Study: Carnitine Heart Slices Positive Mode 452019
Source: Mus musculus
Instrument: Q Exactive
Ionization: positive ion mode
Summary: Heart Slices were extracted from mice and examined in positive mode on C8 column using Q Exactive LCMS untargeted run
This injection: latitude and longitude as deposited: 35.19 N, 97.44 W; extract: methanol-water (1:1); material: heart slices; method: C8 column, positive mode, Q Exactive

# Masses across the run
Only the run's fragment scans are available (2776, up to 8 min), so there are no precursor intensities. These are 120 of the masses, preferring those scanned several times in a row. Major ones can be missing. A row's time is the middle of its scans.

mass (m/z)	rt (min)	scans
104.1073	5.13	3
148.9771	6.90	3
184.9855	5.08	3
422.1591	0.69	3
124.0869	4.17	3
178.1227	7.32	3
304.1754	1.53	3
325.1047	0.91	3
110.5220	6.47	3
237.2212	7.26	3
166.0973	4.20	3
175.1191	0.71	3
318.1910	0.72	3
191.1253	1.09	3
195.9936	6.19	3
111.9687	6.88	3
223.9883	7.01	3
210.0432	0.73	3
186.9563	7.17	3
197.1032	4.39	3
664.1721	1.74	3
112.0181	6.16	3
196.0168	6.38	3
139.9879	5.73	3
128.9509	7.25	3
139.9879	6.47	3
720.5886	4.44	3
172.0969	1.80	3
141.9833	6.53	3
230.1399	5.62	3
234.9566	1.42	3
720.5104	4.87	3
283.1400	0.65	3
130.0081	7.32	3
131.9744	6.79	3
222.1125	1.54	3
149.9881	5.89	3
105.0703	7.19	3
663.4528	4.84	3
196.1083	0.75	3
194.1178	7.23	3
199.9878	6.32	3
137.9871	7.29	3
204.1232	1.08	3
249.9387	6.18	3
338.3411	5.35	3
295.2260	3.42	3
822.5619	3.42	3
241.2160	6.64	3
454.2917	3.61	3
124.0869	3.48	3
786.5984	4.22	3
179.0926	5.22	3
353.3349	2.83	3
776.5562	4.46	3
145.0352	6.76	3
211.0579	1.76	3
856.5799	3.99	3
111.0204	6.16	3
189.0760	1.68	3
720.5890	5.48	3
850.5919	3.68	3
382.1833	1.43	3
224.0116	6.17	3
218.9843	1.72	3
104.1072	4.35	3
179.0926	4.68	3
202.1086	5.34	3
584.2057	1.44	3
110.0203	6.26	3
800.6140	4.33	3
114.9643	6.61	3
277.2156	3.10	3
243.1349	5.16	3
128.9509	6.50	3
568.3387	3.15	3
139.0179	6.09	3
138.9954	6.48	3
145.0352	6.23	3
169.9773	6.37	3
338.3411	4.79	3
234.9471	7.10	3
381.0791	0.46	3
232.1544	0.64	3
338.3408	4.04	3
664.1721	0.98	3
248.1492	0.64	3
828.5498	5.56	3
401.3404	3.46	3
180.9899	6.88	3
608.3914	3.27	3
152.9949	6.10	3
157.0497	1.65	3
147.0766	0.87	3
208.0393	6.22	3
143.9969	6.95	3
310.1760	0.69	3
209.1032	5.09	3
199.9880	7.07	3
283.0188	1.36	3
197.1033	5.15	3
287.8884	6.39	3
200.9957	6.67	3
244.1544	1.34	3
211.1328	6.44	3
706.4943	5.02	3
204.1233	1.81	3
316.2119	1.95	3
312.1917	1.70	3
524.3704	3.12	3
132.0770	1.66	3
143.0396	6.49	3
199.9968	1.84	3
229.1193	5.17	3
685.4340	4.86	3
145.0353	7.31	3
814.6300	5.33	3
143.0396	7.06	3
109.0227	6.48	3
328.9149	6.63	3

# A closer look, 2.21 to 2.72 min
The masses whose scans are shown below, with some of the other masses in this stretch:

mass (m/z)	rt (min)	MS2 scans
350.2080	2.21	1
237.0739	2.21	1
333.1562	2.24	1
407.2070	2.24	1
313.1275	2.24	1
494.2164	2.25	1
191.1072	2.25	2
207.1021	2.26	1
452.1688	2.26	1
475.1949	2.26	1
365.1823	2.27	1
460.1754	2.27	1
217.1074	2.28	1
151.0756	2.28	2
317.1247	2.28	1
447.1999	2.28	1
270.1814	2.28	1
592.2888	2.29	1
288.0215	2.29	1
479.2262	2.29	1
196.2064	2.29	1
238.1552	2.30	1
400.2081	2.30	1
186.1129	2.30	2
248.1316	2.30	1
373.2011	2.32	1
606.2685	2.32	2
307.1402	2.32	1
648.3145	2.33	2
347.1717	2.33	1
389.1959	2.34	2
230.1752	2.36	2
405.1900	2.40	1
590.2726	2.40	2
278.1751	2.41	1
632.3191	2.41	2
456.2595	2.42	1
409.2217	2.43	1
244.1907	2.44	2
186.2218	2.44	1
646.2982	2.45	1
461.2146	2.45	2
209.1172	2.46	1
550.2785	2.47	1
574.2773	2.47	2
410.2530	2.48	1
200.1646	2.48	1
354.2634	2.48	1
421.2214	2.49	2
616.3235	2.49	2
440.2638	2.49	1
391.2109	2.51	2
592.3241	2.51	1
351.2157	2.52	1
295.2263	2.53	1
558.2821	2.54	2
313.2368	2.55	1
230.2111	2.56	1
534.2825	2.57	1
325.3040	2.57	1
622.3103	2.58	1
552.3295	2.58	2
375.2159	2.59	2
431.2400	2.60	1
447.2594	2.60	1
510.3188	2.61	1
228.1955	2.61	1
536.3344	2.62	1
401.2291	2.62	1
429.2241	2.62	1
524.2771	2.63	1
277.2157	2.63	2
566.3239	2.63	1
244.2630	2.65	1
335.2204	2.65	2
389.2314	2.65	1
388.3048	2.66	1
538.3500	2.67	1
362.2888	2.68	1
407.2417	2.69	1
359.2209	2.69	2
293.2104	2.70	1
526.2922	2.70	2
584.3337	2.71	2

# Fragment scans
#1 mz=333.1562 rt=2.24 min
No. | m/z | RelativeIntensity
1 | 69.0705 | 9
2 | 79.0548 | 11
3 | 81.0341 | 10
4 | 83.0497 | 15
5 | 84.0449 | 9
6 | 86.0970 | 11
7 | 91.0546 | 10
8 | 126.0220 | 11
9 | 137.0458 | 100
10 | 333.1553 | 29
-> Formula candidates: C16H21N4O4+ 0.21. Fragments with one fitting formula: 91.0546 C7H7+, 86.0970 C5H12N+, 84.0449 C4H6NO+, 83.0497 C5H7O+, 81.0341 C5H5O+, 79.0548 C6H7+, 69.0705 C5H9+.

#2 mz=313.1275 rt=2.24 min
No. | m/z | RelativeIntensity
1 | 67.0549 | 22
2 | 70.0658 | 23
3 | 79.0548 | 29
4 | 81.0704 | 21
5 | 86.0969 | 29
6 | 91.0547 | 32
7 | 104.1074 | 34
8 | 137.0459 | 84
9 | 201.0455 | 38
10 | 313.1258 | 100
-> Fragments with one fitting formula: 104.1074 C5H14NO+, 91.0547 C7H7+, 86.0969 C5H12N+, 81.0704 C6H9+, 79.0548 C6H7+, 70.0658 C4H8N+, 67.0549 C5H7+.

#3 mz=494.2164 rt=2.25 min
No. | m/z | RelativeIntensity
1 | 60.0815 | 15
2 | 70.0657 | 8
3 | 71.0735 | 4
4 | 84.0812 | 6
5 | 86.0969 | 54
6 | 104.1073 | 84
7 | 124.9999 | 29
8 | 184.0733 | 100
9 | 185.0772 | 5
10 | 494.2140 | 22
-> Fragments with one fitting formula: 104.1073 C5H14NO+, 86.0969 C5H12N+, 84.0812 C5H10N+, 70.0657 C4H8N+, 60.0815 C3H10N+.

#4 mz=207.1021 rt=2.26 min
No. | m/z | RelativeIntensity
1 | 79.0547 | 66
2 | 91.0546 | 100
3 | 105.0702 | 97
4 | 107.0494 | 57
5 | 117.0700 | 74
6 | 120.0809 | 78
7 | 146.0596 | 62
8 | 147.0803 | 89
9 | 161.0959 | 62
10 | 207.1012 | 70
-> Formula only (level 4): ion C12H15O3+; adduct uncertain.
Annotated peaks: 79.0547 = C6H7+; 91.0546 = C7H7+; 105.0702 = C8H9+; 107.0494 = C7H7O+; 117.0700 = C9H9+ loss of C3H6O3; 147.0803 = C10H11O+ loss of C2H4O2; 161.0959 = C11H13O+ loss of CH2O2; 207.1012 = C12H15O3+ precursor

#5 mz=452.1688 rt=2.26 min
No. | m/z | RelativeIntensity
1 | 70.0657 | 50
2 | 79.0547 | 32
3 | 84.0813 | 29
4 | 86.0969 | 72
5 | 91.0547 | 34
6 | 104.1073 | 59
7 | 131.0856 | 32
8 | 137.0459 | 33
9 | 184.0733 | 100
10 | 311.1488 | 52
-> Fragments with one fitting formula: 131.0856 C10H11+, 104.1073 C5H14NO+, 91.0547 C7H7+, 86.0969 C5H12N+, 84.0813 C5H10N+, 79.0547 C6H7+, 70.0657 C4H8N+.

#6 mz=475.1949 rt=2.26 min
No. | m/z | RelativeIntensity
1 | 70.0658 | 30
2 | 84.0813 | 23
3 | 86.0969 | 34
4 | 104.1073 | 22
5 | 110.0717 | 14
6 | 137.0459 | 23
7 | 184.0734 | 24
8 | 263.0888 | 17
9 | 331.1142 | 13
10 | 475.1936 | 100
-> Fragments with one fitting formula: 104.1073 C5H14NO+, 86.0969 C5H12N+, 84.0813 C5H10N+, 70.0658 C4H8N+.

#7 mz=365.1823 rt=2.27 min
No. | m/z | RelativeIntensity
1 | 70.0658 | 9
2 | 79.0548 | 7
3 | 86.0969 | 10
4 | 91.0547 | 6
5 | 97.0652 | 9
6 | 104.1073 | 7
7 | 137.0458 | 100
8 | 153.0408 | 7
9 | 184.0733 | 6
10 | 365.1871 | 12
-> Formula candidates: C17H25N4O5+ 0.14. Fragments with one fitting formula: 104.1073 C5H14NO+, 97.0652 C6H9O+, 91.0547 C7H7+, 86.0969 C5H12N+, 79.0548 C6H7+, 70.0658 C4H8N+.

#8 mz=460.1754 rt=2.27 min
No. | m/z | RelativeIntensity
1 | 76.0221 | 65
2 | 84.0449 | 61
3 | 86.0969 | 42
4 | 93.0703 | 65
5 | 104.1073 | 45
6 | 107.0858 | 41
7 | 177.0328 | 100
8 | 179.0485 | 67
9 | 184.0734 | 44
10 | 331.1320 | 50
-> Formula candidates: C19H30N3O8S+ 0.20. Fragments with one fitting formula: 107.0858 C8H11+, 104.1073 C5H14NO+, 93.0703 C7H9+, 86.0969 C5H12N+, 84.0449 C4H6NO+.

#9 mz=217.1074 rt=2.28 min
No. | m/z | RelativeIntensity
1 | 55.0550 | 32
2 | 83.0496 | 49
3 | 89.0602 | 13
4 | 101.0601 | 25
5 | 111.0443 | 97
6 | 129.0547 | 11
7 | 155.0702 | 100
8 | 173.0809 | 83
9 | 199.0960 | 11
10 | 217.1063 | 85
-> C10H17O5+; most likely C10H16O5 as [M+H]+. No structure assigned. Estimated probability 0.86.
Annotated peaks: 55.0550 = C4H7+; 83.0496 = C5H7O+; 89.0602 = C4H9O2+; 101.0601 = C5H9O2+; 111.0443 = C6H7O2+; 129.0547 = C6H9O3+ loss of C4H8O2; 155.0702 = C8H11O3+ loss of C2H6O2; 173.0809 = C8H13O4+ loss of C2H4O; 217.1063 = C10H17O5+ precursor

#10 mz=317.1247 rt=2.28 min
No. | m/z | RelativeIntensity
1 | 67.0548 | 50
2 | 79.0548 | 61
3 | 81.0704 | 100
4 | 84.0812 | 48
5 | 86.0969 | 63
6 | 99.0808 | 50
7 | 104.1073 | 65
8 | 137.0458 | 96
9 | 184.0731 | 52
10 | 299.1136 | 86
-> Formula candidates: C15H17N4O4+ 0.74. The first would be C15H16N4O4 as [M+H]+. Under C15H17N4O4+: fragments: 299.1136 C15H15N4O3+, 137.0458 C5H5N4O+, 99.0808 C6H11O+, 86.0969 C5H12N+, 84.0812 C5H10N+, 81.0704 C6H9+, 79.0548 C6H7+, 67.0548 C5H7+.

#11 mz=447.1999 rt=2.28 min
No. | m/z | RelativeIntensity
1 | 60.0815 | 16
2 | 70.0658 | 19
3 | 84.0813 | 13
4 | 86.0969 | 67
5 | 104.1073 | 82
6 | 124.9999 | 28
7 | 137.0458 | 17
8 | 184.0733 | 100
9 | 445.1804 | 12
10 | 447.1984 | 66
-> Fragments with one fitting formula: 104.1073 C5H14NO+, 86.0969 C5H12N+, 84.0813 C5H10N+, 70.0658 C4H8N+, 60.0815 C3H10N+.

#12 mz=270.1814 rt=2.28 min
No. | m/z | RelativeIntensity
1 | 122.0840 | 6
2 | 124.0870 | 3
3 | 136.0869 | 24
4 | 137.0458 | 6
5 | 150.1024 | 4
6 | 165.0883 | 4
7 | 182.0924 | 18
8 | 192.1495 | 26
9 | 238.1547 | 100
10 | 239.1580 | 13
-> Formula candidates: C13H24N3O3+ 0.12. Fragments with one fitting formula: 136.0869 C7H10N3+.

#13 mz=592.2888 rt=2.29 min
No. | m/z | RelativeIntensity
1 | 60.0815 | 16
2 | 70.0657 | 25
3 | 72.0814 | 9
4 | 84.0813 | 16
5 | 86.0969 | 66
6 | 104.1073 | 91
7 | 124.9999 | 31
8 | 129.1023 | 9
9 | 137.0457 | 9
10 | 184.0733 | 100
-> Fragments with one fitting formula: 104.1073 C5H14NO+, 86.0969 C5H12N+, 84.0813 C5H10N+, 72.0814 C4H10N+, 70.0657 C4H8N+, 60.0815 C3H10N+.

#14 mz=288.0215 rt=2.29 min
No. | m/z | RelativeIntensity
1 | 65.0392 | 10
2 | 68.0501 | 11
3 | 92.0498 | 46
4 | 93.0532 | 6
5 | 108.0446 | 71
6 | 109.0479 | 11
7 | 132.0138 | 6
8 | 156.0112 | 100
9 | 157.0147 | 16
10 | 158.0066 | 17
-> C10H11ClN3O3S+; most likely C10H10ClN3O3S as [M+H]+. No structure assigned. A better scan would help confirm this. Estimated probability 0.75.
Possible structures for C10H10ClN3O3S [M+H]+ (probability): Cc1onc(NS(=O)(=O)c2ccc(N)cc2)c1Cl, p=47%; other, p=53%
Annotated peaks: 65.0392 = C5H5+; 68.0501 = C4H6N+; 92.0498 = C6H6N+; 108.0446 = C6H6NO+; 156.0112 = C6H6NO2S+

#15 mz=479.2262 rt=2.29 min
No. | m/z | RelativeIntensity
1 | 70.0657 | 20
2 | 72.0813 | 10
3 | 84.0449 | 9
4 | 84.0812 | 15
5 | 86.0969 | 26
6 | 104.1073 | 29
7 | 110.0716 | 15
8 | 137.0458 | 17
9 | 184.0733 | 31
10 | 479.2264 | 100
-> Fragments with one fitting formula: 110.0716 C5H8N3+, 104.1073 C5H14NO+, 86.0969 C5H12N+, 84.0812 C5H10N+, 84.0449 C4H6NO+, 72.0813 C4H10N+, 70.0657 C4H8N+.

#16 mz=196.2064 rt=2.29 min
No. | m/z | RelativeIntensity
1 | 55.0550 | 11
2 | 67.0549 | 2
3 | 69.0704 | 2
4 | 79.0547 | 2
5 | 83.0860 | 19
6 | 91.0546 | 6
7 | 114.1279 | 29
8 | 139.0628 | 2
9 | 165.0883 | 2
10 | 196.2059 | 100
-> C13H26N+; most likely C13H25N as [M+H]+. No structure assigned. Estimated probability 0.79.
Possible structures for C13H25N [M+H]+ (probability): N,N-Dicyclohexylmethylamine, CN(C1CCCCC1)C1CCCCC1, p=14%; other, p=86%
Annotated peaks: 55.0550 = C4H7+; 67.0549 = C5H7+; 69.0704 = C5H9+; 79.0547 = C6H7+; 83.0860 = C6H11+; 114.1279 = C7H16N+ loss of C6H10; 196.2059 = C13H26N+ precursor

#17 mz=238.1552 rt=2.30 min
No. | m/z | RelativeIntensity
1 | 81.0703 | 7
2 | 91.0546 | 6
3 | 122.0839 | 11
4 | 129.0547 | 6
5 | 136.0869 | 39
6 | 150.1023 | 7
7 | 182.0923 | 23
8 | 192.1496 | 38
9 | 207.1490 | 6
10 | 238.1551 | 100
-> Ion formula probably C12H20N3O2+. The call may need more than this one scan. Estimated probability 0.52.
Annotated peaks: 81.0703 = C6H9+; 91.0546 = C7H7+; 122.0839 = C7H10N2+•; 136.0869 = C7H10N3+; 150.1023 = C8H12N3+ loss of C4H8O2; 182.0923 = C8H12N3O2+ loss of C4H8; 192.1496 = C11H18N3+ loss of CH2O2; 238.1551 = C12H20N3O2+ precursor

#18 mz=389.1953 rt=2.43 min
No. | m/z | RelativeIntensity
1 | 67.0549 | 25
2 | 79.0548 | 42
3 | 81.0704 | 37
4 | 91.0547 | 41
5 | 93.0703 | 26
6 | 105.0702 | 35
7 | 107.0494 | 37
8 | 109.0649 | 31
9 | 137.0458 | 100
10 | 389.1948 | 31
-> Composition C22H29O6+; not identified further. Estimated probability 0.99.
Annotated peaks: 67.0549 = C5H7+; 79.0548 = C6H7+; 81.0704 = C6H9+; 91.0547 = C7H7+; 93.0703 = C7H9+; 105.0702 = C8H9+; 107.0494 = C7H7O+; 109.0649 = C7H9O+; 137.0458 = C4H9O5+; 389.1948 = C22H29O6+ precursor

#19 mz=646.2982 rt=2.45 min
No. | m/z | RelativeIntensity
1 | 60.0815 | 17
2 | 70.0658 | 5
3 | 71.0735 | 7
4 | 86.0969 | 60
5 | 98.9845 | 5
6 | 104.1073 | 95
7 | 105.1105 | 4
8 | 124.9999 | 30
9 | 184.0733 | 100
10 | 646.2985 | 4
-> Formula candidates: C35H45NNaO9+ 0.14. Fragments with one fitting formula: 104.1073 C5H14NO+, 86.0969 C5H12N+, 70.0658 C4H8N+, 60.0815 C3H10N+.

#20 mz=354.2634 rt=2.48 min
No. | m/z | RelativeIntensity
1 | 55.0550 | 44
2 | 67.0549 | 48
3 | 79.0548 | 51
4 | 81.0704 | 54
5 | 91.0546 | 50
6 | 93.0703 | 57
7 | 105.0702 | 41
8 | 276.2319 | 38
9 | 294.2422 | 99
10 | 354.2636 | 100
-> Composition C20H36NO4+; not identified further. Estimated probability 1.00.
Annotated peaks: 55.0550 = C4H7+; 67.0549 = C5H7+; 79.0548 = C6H7+; 81.0704 = C6H9+; 91.0546 = C7H7+; 93.0703 = C7H9+; 105.0702 = C8H9+; 276.2319 = C18H30NO+ loss of C2H6O3; 294.2422 = C18H32NO2+ loss of C2H4O2; 354.2636 = C20H36NO4+ precursor

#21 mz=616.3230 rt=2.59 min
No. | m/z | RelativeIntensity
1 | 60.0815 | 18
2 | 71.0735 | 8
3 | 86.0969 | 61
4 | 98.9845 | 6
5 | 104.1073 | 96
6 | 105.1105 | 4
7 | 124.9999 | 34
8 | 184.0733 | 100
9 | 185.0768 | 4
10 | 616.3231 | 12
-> A weak lead: LPC 22:6;O3, C30H50NO10P, [M+H]+. Estimated probability 0.67.
Annotated peaks: 60.0815 = C3H10N+; 86.0969 = C5H12N+; 98.9845 = H4O4P+; 104.1073 = C5H14NO+; 124.9999 = C2H6O4P+; 616.3231 = C30H51NO10P+ precursor

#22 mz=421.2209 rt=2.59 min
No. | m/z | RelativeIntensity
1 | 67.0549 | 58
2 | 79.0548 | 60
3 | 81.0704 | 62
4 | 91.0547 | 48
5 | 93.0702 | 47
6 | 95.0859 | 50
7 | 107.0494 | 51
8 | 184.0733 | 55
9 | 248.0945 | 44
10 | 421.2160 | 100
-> Fragments with one fitting formula: 107.0494 C7H7O+, 95.0859 C7H11+, 93.0702 C7H9+, 91.0547 C7H7+, 81.0704 C6H9+, 79.0548 C6H7+, 67.0549 C5H7+.

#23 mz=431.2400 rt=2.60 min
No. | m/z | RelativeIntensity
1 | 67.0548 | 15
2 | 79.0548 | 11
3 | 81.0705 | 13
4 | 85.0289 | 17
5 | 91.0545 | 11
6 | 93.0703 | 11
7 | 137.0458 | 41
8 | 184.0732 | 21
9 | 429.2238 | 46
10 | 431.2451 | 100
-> Fragments with one fitting formula: 93.0703 C7H9+, 91.0545 C7H7+, 85.0289 C4H5O2+, 81.0705 C6H9+, 79.0548 C6H7+, 67.0548 C5H7+.

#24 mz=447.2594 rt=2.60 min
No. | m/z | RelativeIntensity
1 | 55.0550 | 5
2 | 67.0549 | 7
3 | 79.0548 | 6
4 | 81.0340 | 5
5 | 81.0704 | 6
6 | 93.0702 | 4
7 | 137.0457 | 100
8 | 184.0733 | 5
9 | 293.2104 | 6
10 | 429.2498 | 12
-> Formula candidates: C23H35N4O5+ 0.55; C23H43O4S2+ 0.38. The first would be C23H34N4O5 as [M+H]+. Under C23H35N4O5+: fragment formulas: 429.2498 C23H33N4O4+, 93.0702 C7H9+, 81.0704 C6H9+, 81.0340 C5H5O+, 79.0548 C6H7+, 67.0549 C5H7+, 55.0550 C4H7+. Neutral losses: H2O to 429.2498.

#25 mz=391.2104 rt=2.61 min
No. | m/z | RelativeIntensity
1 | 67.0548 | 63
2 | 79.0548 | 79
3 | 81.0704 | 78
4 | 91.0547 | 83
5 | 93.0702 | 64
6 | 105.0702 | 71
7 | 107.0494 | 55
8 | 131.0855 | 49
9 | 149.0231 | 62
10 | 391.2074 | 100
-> Formula candidates: C22H31O6+ 0.83. Under C22H31O6+: fragments: 149.0231 C8H5O3+, 131.0855 C10H11+, 107.0494 C7H7O+, 105.0702 C8H9+, 93.0702 C7H9+, 91.0547 C7H7+, 81.0704 C6H9+, 79.0548 C6H7+, 67.0548 C5H7+.

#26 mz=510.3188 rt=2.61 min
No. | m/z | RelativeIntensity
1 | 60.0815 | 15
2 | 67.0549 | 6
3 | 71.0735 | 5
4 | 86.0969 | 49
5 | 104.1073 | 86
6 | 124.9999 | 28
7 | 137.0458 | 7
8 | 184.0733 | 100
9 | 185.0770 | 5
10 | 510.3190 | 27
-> A weak lead: LPC 16:1;O, C24H48NO8P, [M+H]+. Estimated probability 0.96.
Annotated peaks: 60.0815 = C3H10N+; 67.0549 = C5H7+; 86.0969 = C5H12N+; 104.1073 = C5H14NO+; 124.9999 = C2H6O4P+; 137.0458 = C4H9O5+; 510.3190 = C24H49NO8P+ precursor

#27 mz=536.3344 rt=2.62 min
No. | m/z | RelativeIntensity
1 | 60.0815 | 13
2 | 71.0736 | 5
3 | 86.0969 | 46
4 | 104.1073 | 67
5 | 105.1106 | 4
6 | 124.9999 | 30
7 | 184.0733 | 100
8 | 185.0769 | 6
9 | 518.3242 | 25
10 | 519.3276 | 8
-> C26H51NO8P+; most likely C26H50NO8P as [M+H]+. No structure assigned. Estimated probability 0.98.
Annotated peaks: 60.0815 = C3H10N+; 86.0969 = C5H12N+; 104.1073 = C5H14NO+; 124.9999 = C2H6O4P+; 518.3242 = C26H49NO7P+ loss of H2O

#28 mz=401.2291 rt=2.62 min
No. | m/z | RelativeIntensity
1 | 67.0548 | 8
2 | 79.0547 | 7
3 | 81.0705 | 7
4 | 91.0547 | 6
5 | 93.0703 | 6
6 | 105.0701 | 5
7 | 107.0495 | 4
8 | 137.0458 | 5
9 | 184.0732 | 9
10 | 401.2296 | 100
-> Fragments with one fitting formula: 107.0495 C7H7O+, 105.0701 C8H9+, 93.0703 C7H9+, 91.0547 C7H7+, 81.0705 C6H9+, 79.0547 C6H7+, 67.0548 C5H7+.

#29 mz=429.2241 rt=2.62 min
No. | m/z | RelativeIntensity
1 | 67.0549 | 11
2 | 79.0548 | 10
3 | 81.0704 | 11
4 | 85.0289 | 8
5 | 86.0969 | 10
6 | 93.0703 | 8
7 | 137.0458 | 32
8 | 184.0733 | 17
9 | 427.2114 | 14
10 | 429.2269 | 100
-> Fragments with one fitting formula: 93.0703 C7H9+, 86.0969 C5H12N+, 85.0289 C4H5O2+, 81.0704 C6H9+, 79.0548 C6H7+, 67.0549 C5H7+.

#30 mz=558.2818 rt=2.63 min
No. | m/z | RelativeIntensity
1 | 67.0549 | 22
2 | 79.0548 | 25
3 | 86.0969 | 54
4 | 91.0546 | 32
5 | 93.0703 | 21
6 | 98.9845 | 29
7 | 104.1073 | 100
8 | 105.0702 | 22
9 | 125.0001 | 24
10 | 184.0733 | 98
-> Fragments with one fitting formula: 105.0702 C8H9+, 104.1073 C5H14NO+, 93.0703 C7H9+, 91.0546 C7H7+, 86.0969 C5H12N+, 79.0548 C6H7+, 67.0549 C5H7+.

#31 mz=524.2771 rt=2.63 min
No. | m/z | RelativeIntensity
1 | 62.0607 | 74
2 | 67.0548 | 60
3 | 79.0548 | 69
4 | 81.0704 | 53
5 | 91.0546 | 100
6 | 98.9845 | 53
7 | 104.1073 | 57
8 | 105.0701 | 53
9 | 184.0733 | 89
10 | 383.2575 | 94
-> Formula candidates: C27H43NO7P+ 0.70. The first would be C27H42NO7P as [M+H]+. Under C27H43NO7P+: assigned product ions: 105.0701 C8H9+, 104.1073 C5H14NO+, 98.9845 H4O4P+, 91.0546 C7H7+, 81.0704 C6H9+, 79.0548 C6H7+, 67.0548 C5H7+, 62.0607 C2H8NO+.

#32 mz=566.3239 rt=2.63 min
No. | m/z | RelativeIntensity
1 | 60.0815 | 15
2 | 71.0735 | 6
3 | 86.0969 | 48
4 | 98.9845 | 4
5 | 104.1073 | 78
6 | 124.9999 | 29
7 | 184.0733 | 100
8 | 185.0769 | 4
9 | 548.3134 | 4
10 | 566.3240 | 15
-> A weak lead: PC 22:5, C30H50NO8P, [M+H-H2O]+. Estimated probability 0.50.
Annotated peaks: 60.0815 = C3H10N+; 86.0969 = C5H12N+; 104.1073 = C5H14NO+; 124.9999 = C2H6O4P+; 566.3240 = C30H49NO7P+ precursor

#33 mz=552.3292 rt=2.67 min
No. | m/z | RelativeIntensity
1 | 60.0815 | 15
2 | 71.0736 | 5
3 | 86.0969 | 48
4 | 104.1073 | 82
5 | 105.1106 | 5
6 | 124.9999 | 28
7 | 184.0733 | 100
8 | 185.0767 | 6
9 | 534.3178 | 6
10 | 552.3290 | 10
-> A weak lead: LPC 18:2;O2, C26H50NO9P, [M+H]+. Estimated probability 0.89.
Annotated peaks: 60.0815 = C3H10N+; 86.0969 = C5H12N+; 104.1073 = C5H14NO+; 124.9999 = C2H6O4P+; 534.3178 = C26H49NO8P+ loss of H2O; 552.3290 = C26H51NO9P+ precursor

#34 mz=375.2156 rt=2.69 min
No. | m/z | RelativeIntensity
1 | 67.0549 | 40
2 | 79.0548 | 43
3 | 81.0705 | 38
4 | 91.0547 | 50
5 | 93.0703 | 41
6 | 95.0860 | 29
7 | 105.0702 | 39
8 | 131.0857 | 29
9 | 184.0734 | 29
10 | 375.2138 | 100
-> Fragments with one fitting formula: 131.0857 C10H11+, 105.0702 C8H9+, 95.0860 C7H11+, 93.0703 C7H9+, 91.0547 C7H7+, 81.0705 C6H9+, 79.0548 C6H7+, 67.0549 C5H7+.

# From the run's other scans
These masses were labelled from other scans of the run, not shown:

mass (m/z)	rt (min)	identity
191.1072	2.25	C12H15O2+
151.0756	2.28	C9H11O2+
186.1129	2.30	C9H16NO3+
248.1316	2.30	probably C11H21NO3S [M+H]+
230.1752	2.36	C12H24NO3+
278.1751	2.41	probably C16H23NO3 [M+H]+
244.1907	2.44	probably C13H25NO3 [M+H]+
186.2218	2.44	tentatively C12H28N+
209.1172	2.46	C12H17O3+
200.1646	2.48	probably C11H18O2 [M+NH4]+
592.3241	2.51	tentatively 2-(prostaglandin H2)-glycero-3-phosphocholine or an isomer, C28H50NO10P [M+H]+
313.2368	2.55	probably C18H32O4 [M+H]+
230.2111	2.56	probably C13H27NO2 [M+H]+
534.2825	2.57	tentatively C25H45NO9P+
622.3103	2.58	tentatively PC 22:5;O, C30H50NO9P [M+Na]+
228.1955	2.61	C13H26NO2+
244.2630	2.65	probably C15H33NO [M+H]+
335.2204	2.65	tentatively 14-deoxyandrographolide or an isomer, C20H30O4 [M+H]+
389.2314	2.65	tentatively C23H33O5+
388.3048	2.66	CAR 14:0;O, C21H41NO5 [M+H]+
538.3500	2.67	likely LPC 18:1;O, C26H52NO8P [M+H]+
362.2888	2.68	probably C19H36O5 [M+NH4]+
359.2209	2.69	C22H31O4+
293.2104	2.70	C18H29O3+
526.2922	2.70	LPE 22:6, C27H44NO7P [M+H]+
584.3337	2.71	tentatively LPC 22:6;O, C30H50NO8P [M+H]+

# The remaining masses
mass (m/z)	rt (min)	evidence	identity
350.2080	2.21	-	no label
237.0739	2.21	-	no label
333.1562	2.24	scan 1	no label
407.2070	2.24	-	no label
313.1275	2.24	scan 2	no label
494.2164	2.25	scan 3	no label
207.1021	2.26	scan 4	C12H15O3+
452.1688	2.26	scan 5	no label
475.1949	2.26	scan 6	no label
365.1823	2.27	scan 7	no label
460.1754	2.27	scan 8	no label
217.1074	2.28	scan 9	probably C10H16O5 [M+H]+
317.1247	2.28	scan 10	no label
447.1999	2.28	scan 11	no label
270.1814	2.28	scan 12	no label
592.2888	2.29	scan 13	no label
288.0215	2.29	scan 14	probably C10H10ClN3O3S [M+H]+
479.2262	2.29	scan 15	no label
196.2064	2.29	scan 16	probably C13H25N [M+H]+
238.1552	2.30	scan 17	tentatively C12H20N3O2+
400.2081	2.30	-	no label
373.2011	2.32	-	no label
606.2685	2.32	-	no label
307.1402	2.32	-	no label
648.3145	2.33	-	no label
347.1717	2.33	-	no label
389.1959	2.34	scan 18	C22H29O6+
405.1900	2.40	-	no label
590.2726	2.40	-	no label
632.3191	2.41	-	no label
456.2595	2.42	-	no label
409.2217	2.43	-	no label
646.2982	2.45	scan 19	no label
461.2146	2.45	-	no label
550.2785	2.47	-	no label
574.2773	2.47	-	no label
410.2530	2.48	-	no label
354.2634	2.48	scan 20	C20H36NO4+
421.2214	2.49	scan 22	no label
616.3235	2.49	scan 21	tentatively LPC 22:6;O3, C30H50NO10P [M+H]+
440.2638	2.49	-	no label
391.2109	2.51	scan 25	no label
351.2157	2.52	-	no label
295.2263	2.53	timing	probably [M+H-H2O]+ of the molecule that gives 313.2368 (C18H32O4)
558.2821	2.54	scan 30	no label
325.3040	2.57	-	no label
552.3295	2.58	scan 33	tentatively LPC 18:2;O2, C26H50NO9P [M+H]+
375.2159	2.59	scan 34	no label
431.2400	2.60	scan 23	no label
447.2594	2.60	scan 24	no label
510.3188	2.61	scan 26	tentatively LPC 16:1;O, C24H48NO8P [M+H]+
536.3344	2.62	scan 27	probably C26H50NO8P [M+H]+
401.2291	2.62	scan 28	no label
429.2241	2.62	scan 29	no label
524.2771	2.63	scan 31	no label
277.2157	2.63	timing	probably [M+H-2H2O]+ of the molecule that gives 313.2368 (C18H32O4)
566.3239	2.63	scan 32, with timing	probably [M+H-H2O]+ of the molecule that gives 584.3337 (tentatively LPC 22:6;O)
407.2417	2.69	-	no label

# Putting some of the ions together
- At 2.55 min, 3 masses probably come from one molecule, C18H32O4: 313.2368 [M+H]+, 295.2263 [M+H-H2O]+ and 277.2157 [M+H-2H2O]+.
- At 2.71 min, 2 masses probably come from one molecule, tentatively LPC 22:6;O (C30H50NO8P): 584.3337 [M+H]+ and 566.3239 [M+H-H2O]+.